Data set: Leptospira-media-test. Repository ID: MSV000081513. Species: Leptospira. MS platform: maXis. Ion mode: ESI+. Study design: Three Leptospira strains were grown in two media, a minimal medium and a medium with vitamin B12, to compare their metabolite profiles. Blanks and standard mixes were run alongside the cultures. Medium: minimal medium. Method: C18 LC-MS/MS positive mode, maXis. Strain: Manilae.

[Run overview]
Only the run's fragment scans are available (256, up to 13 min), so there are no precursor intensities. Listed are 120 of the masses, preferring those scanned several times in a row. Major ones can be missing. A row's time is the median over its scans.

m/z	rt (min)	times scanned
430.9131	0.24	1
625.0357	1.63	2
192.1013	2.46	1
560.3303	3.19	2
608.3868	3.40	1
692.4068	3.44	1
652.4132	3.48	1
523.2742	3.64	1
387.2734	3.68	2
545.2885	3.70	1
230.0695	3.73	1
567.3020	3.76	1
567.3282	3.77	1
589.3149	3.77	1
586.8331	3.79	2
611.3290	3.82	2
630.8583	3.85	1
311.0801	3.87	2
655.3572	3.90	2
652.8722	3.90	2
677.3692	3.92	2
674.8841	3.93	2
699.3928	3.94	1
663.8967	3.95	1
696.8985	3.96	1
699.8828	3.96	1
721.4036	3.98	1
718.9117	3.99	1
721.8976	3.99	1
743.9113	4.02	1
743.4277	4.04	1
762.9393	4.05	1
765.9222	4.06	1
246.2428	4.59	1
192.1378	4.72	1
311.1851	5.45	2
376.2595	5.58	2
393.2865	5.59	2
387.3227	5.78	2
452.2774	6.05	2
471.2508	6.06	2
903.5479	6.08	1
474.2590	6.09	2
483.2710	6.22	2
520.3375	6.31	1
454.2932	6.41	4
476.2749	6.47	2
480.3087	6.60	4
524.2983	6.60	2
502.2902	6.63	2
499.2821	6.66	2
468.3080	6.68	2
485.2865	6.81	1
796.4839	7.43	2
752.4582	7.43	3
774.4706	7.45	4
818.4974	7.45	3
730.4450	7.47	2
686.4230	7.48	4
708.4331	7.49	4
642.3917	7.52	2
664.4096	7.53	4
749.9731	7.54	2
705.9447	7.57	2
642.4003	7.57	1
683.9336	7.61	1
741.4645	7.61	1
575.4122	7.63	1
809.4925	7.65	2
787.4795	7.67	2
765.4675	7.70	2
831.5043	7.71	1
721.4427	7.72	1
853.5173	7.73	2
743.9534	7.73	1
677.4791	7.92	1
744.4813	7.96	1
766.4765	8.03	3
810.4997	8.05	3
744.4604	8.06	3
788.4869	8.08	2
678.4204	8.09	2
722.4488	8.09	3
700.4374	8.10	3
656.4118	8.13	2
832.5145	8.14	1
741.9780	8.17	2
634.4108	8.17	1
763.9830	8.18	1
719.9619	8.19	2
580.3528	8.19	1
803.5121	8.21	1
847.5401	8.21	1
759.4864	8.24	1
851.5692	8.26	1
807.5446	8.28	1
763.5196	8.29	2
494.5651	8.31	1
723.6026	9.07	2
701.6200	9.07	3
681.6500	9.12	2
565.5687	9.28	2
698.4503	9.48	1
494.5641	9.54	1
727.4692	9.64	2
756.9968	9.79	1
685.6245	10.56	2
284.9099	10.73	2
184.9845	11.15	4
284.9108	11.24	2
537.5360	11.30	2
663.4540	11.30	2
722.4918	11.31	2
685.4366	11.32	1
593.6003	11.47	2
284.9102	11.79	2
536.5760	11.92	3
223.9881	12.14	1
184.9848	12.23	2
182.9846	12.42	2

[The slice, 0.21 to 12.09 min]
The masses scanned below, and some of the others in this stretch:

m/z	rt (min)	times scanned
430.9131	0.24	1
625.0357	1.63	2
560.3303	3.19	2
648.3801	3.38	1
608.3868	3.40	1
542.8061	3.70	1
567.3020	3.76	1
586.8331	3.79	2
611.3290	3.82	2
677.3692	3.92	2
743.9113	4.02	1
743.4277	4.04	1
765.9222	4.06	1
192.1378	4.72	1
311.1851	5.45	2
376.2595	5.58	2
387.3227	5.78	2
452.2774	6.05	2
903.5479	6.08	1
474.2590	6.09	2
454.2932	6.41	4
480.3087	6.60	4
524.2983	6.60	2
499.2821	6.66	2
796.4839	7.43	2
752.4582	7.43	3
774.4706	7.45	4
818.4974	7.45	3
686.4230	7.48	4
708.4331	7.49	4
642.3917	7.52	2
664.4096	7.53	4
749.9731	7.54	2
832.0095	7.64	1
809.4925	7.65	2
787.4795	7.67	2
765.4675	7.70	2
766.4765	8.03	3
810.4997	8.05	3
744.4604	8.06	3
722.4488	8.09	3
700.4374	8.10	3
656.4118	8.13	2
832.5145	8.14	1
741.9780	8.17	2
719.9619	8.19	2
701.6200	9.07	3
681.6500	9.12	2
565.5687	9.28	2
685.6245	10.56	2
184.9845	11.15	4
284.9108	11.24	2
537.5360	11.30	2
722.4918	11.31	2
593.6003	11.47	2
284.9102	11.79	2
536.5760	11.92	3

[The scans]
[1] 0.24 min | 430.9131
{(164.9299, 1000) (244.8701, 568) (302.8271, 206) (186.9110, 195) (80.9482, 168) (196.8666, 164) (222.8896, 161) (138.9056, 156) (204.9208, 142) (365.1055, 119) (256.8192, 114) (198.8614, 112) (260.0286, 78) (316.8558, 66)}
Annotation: Likely salt cluster ion. Confidence 0.80.

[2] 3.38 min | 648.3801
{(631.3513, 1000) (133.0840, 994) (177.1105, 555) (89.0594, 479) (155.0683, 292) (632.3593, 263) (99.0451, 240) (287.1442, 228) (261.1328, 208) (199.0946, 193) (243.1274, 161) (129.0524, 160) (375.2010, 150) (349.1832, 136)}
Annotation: Ion C28H58NO15+, likely [M+NH4]+ of C28H54O15; structure open.

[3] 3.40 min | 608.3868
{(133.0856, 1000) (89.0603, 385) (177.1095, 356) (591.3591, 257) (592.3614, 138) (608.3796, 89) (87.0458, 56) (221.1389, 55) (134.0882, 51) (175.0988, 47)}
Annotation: Likely HO-PEG13-OH, OCCOCCOCCOCCOCCOCCOCCOCCOCCOCCOCCOCCOCCO (C26H54O14, [M+NH4]+). Confidence 0.84.
Candidates for C26H54O14 [M+NH4]+, with the chance of each: HO-PEG13-OH, OCCOCCOCCOCCOCCOCCOCCOCCOCCOCCOCCOCCOCCO: 0.84 | not listed: 0.16
Fragment ions: 608.3796 precursor | 591.3591 C26H55O14+ (NH3 lost) | 221.1389 C10H21O5+ (*CCOCCOCCOCCOCCO) | 133.0856 C6H13O3+ (*CCOCCOCCO) | 89.0603 C4H9O2+ (*CCOCCO)

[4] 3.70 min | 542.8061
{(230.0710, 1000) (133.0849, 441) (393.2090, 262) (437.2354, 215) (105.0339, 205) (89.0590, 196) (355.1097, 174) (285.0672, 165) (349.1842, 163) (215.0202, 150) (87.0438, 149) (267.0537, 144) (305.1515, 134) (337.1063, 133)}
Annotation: Low-mass fragments fit 89.0590 C4H9O2+, 87.0438 C4H7O2+.

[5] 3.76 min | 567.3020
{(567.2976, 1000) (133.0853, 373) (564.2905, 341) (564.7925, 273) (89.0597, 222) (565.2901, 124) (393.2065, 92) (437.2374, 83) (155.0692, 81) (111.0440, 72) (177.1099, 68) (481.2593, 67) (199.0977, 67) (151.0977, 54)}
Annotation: Low-mass fragments fit 89.0597 C4H9O2+.

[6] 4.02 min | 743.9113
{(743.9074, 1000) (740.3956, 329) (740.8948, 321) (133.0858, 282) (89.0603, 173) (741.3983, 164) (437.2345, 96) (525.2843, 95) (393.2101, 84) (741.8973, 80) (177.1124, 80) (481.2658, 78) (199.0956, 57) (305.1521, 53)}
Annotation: Low-mass fragments fit 89.0603 C4H9O2+.

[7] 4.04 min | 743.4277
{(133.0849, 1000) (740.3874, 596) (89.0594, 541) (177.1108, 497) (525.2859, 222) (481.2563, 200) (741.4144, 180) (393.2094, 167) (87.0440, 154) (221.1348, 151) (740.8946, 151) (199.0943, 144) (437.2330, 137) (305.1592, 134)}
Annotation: Low-mass fragments fit 89.0594 C4H9O2+, 87.0440 C4H7O2+.

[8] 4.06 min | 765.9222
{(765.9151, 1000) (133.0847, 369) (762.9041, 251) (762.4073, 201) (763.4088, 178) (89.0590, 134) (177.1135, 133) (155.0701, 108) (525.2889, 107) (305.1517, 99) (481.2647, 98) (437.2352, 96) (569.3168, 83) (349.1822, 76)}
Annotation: Low-mass fragments fit 89.0590 C4H9O2+.

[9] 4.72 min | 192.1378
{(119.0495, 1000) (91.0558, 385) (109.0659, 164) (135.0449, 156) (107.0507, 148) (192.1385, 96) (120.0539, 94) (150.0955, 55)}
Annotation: Ion formula C12H18NO+; adduct and structure open. Confidence 0.92. Likely class: Benzene and substituted derivatives. This scan alone may not settle the call.
Fragment ions: 192.1385 precursor | 119.0495 C8H7O+ (C4H11N lost)

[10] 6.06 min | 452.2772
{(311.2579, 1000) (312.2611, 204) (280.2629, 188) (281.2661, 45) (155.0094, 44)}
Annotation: Lipid: LPE 16:1 (C21H42NO7P, [M+H]+). The chain is known only by its carbons and double bonds.
Fragment ions: 311.2579 C19H35O3+ (C2H8NO4P lost) | 280.2629 C18H34NO+ (C3H9O6P lost) | 155.0094 C3H8O5P+

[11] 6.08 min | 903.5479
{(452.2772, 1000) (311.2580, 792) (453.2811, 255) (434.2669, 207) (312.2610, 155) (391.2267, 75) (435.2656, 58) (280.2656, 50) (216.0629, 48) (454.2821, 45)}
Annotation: Elutes with scan 10, and together they fit one molecule, C21H42NO7P, as [M+H]+ there and [2M+H]+ here. So this ion is probably C42H85N2O14P2+.
Fragment ions: 311.2580 C19H35O3+ | 216.0629 C5H15NO6P+

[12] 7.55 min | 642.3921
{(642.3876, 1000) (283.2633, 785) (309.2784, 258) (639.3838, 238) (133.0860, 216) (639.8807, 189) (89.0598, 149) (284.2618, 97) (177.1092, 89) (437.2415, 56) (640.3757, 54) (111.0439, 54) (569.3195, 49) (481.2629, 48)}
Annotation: Low-mass fragments fit 89.0598 C4H9O2+.

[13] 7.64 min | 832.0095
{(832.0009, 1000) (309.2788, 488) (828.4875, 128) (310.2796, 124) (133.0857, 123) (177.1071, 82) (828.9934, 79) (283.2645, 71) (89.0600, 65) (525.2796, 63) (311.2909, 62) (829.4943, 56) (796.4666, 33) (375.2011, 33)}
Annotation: Low-mass fragments fit 89.0600 C4H9O2+.

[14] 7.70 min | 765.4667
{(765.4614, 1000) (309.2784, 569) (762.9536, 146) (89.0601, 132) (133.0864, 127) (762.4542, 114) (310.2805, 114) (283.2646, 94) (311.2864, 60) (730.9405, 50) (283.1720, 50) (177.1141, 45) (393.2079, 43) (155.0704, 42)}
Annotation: Low-mass fragments fit 155.0704 C8H11O3+, 133.0864 C6H13O3+, 89.0601 C4H9O2+.

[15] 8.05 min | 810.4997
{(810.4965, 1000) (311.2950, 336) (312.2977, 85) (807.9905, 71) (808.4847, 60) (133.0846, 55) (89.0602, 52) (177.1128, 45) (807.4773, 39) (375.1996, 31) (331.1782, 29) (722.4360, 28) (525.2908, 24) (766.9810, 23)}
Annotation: Low-mass fragments fit 89.0602 C4H9O2+.

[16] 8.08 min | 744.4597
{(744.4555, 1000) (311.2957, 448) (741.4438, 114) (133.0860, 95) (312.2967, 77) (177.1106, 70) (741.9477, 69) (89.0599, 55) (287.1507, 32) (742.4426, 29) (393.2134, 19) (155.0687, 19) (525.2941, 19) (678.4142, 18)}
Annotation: Low-mass fragments fit 133.0860 C6H13O3+, 89.0599 C4H9O2+.

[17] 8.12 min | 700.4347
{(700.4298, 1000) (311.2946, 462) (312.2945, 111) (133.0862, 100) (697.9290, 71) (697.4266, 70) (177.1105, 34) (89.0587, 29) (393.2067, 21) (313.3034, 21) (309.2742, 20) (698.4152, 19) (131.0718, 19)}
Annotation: Low-mass fragments fit 133.0862 C6H13O3+, 89.0587 C4H9O2+.

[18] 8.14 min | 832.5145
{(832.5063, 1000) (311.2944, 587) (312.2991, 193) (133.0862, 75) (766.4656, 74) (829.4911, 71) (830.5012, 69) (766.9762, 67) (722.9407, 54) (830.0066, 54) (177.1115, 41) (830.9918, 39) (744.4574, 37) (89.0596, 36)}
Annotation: Low-mass fragments fit 133.0862 C6H13O3+, 89.0596 C4H9O2+.

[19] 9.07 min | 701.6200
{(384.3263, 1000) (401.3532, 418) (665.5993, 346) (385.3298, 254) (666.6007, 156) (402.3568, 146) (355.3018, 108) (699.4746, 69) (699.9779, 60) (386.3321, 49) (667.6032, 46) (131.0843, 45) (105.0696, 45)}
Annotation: Ion formula probably C44H81N2O4+. Confidence 0.67. Likely class: Fatty Acyls.
Candidates for C44H80N2O4 [M+H]+, with the chance of each: CCCCCCC(O)CCCCCCCCCCC(=O)NCc1cccc(CNC(=O)CCCCCCCCCCC(O)CCCCCC)c1: 0.28 | CCCCCCC(O)CCCCCCCCCCC(=O)NCc1ccc(CNC(=O)CCCCCCCCCCC(O)CCCCCC)cc1: 0.17 | CCCCCCCC(O)CCCCCCCCCC(=O)NCc1cccc(CNC(=O)CCCCCCCCCC(O)CCCCCCC)c1: 0.03 | not listed: 0.52
Fragment ions: 665.5993 C44H77N2O2+ (2 H2O lost) | 401.3532 C26H45N2O+ | 384.3263 C26H42NO+ | 105.0696 C8H9+

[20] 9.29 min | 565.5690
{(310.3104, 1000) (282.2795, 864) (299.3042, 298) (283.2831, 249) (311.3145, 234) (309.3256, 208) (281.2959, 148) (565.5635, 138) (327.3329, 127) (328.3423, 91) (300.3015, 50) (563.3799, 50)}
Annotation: [M+H]+ of C36H72N2O2; probably N-[2-(hexadecanoylamino)ethyl]octadecanamide, CCCCCCCCCCCCCCCCCC(=O)NCCNC(=O)CCCCCCCCCCCCCCC or a near isomer. Confidence 0.73. Likely class: Fatty Acyls.
Fragment ions: 565.5635 precursor | 310.3104 C20H40NO+ | 309.3256 C20H41N2+ | 299.3042 C18H39N2O+ | 282.2795 C18H36NO+ | 281.2959 C18H37N2+

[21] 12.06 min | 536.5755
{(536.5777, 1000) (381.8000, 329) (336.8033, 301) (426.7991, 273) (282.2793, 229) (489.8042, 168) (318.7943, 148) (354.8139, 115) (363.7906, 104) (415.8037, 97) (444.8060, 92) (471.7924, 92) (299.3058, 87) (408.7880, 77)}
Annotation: Likely inorganic or metal-containing ion. Confidence 0.80.

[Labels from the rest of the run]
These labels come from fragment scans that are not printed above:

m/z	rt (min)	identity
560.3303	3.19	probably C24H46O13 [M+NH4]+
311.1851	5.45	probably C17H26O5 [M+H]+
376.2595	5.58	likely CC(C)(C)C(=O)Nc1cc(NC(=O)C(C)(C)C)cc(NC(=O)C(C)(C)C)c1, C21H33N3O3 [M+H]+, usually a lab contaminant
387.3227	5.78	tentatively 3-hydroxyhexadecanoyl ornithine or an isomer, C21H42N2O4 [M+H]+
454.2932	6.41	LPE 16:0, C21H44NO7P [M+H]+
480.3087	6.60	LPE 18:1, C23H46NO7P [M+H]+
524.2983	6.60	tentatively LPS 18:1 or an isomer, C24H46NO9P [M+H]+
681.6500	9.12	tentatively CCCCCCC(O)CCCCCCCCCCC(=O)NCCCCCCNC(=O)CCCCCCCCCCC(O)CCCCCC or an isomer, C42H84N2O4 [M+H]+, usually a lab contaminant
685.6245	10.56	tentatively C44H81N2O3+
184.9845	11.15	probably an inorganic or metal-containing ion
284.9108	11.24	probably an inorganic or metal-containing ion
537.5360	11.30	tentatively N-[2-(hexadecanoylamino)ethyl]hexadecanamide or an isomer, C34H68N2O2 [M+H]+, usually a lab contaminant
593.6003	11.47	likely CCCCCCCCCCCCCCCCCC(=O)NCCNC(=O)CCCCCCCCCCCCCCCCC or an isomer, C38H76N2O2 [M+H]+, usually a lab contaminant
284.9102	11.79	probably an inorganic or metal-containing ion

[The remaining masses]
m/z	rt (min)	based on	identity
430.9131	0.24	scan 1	probably a salt cluster ion
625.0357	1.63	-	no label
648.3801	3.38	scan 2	probably C28H54O15 [M+NH4]+
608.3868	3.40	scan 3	likely HO-PEG13-OH, C26H54O14 [M+NH4]+, usually a lab contaminant
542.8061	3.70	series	probably an ethoxylated polymer, one of a series with steps of C2H4O
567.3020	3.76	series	probably an ethoxylated polymer, one of a series with steps of C2H4O
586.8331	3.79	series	probably an ethoxylated polymer, one of a series with steps of C2H4O
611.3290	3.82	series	probably an ethoxylated polymer, one of a series with steps of C2H4O
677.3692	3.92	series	probably an ethoxylated polymer, one of a series with steps of C2H4O
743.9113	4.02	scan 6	no label
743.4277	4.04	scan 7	no label
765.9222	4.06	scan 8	no label
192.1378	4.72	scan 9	probably C12H18NO+
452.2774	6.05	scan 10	LPE 16:1, C21H42NO7P [M+H]+
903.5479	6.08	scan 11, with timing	probably [2M+H]+ of the molecule that gives 452.2774 (LPE 16:1)
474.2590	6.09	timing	probably [M+Na]+ of the molecule that gives 452.2774 (LPE 16:1)
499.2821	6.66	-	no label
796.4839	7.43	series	probably an ethoxylated polymer, one of a series with steps of C2H4O
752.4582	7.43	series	probably an ethoxylated polymer, one of a series with steps of C2H4O
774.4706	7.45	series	probably an ethoxylated polymer, one of a series with steps of C2H4O
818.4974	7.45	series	probably an ethoxylated polymer, one of a series with steps of C2H4O
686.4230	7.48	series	probably an ethoxylated polymer, one of a series with steps of C2H4O
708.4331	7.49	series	probably an ethoxylated polymer, one of a series with steps of C2H4O
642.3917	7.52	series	probably an ethoxylated polymer, one of a series with steps of C2H4O
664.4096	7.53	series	probably an ethoxylated polymer, one of a series with steps of C2H4O
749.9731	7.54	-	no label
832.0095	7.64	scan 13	no label
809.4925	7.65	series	probably an ethoxylated polymer, one of a series with steps of C2H4O
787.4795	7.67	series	probably an ethoxylated polymer, one of a series with steps of C2H4O
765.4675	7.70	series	probably an ethoxylated polymer, one of a series with steps of C2H4O
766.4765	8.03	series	probably an ethoxylated polymer, one of a series with steps of C2H4O
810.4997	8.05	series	probably an ethoxylated polymer, one of a series with steps of C2H4O
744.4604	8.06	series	probably an ethoxylated polymer, one of a series with steps of C2H4O
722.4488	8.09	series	probably an ethoxylated polymer, one of a series with steps of C2H4O
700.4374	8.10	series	probably an ethoxylated polymer, one of a series with steps of C2H4O
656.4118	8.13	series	probably an ethoxylated polymer, one of a series with steps of C2H4O
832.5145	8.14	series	probably an ethoxylated polymer, one of a series with steps of C2H4O
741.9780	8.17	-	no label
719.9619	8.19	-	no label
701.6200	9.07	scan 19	tentatively C44H81N2O4+
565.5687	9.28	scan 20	likely N-[2-(hexadecanoylamino)ethyl]octadecanamide or an isomer, C36H72N2O2 [M+H]+, usually a lab contaminant
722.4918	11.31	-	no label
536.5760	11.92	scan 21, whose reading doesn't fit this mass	no label

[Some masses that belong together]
- At 6.05 min, 3 masses probably come from one molecule, LPE 16:1 (C21H42NO7P): 452.2774 [M+H]+, 474.2590 [M+Na]+ and 903.5479 [2M+H]+.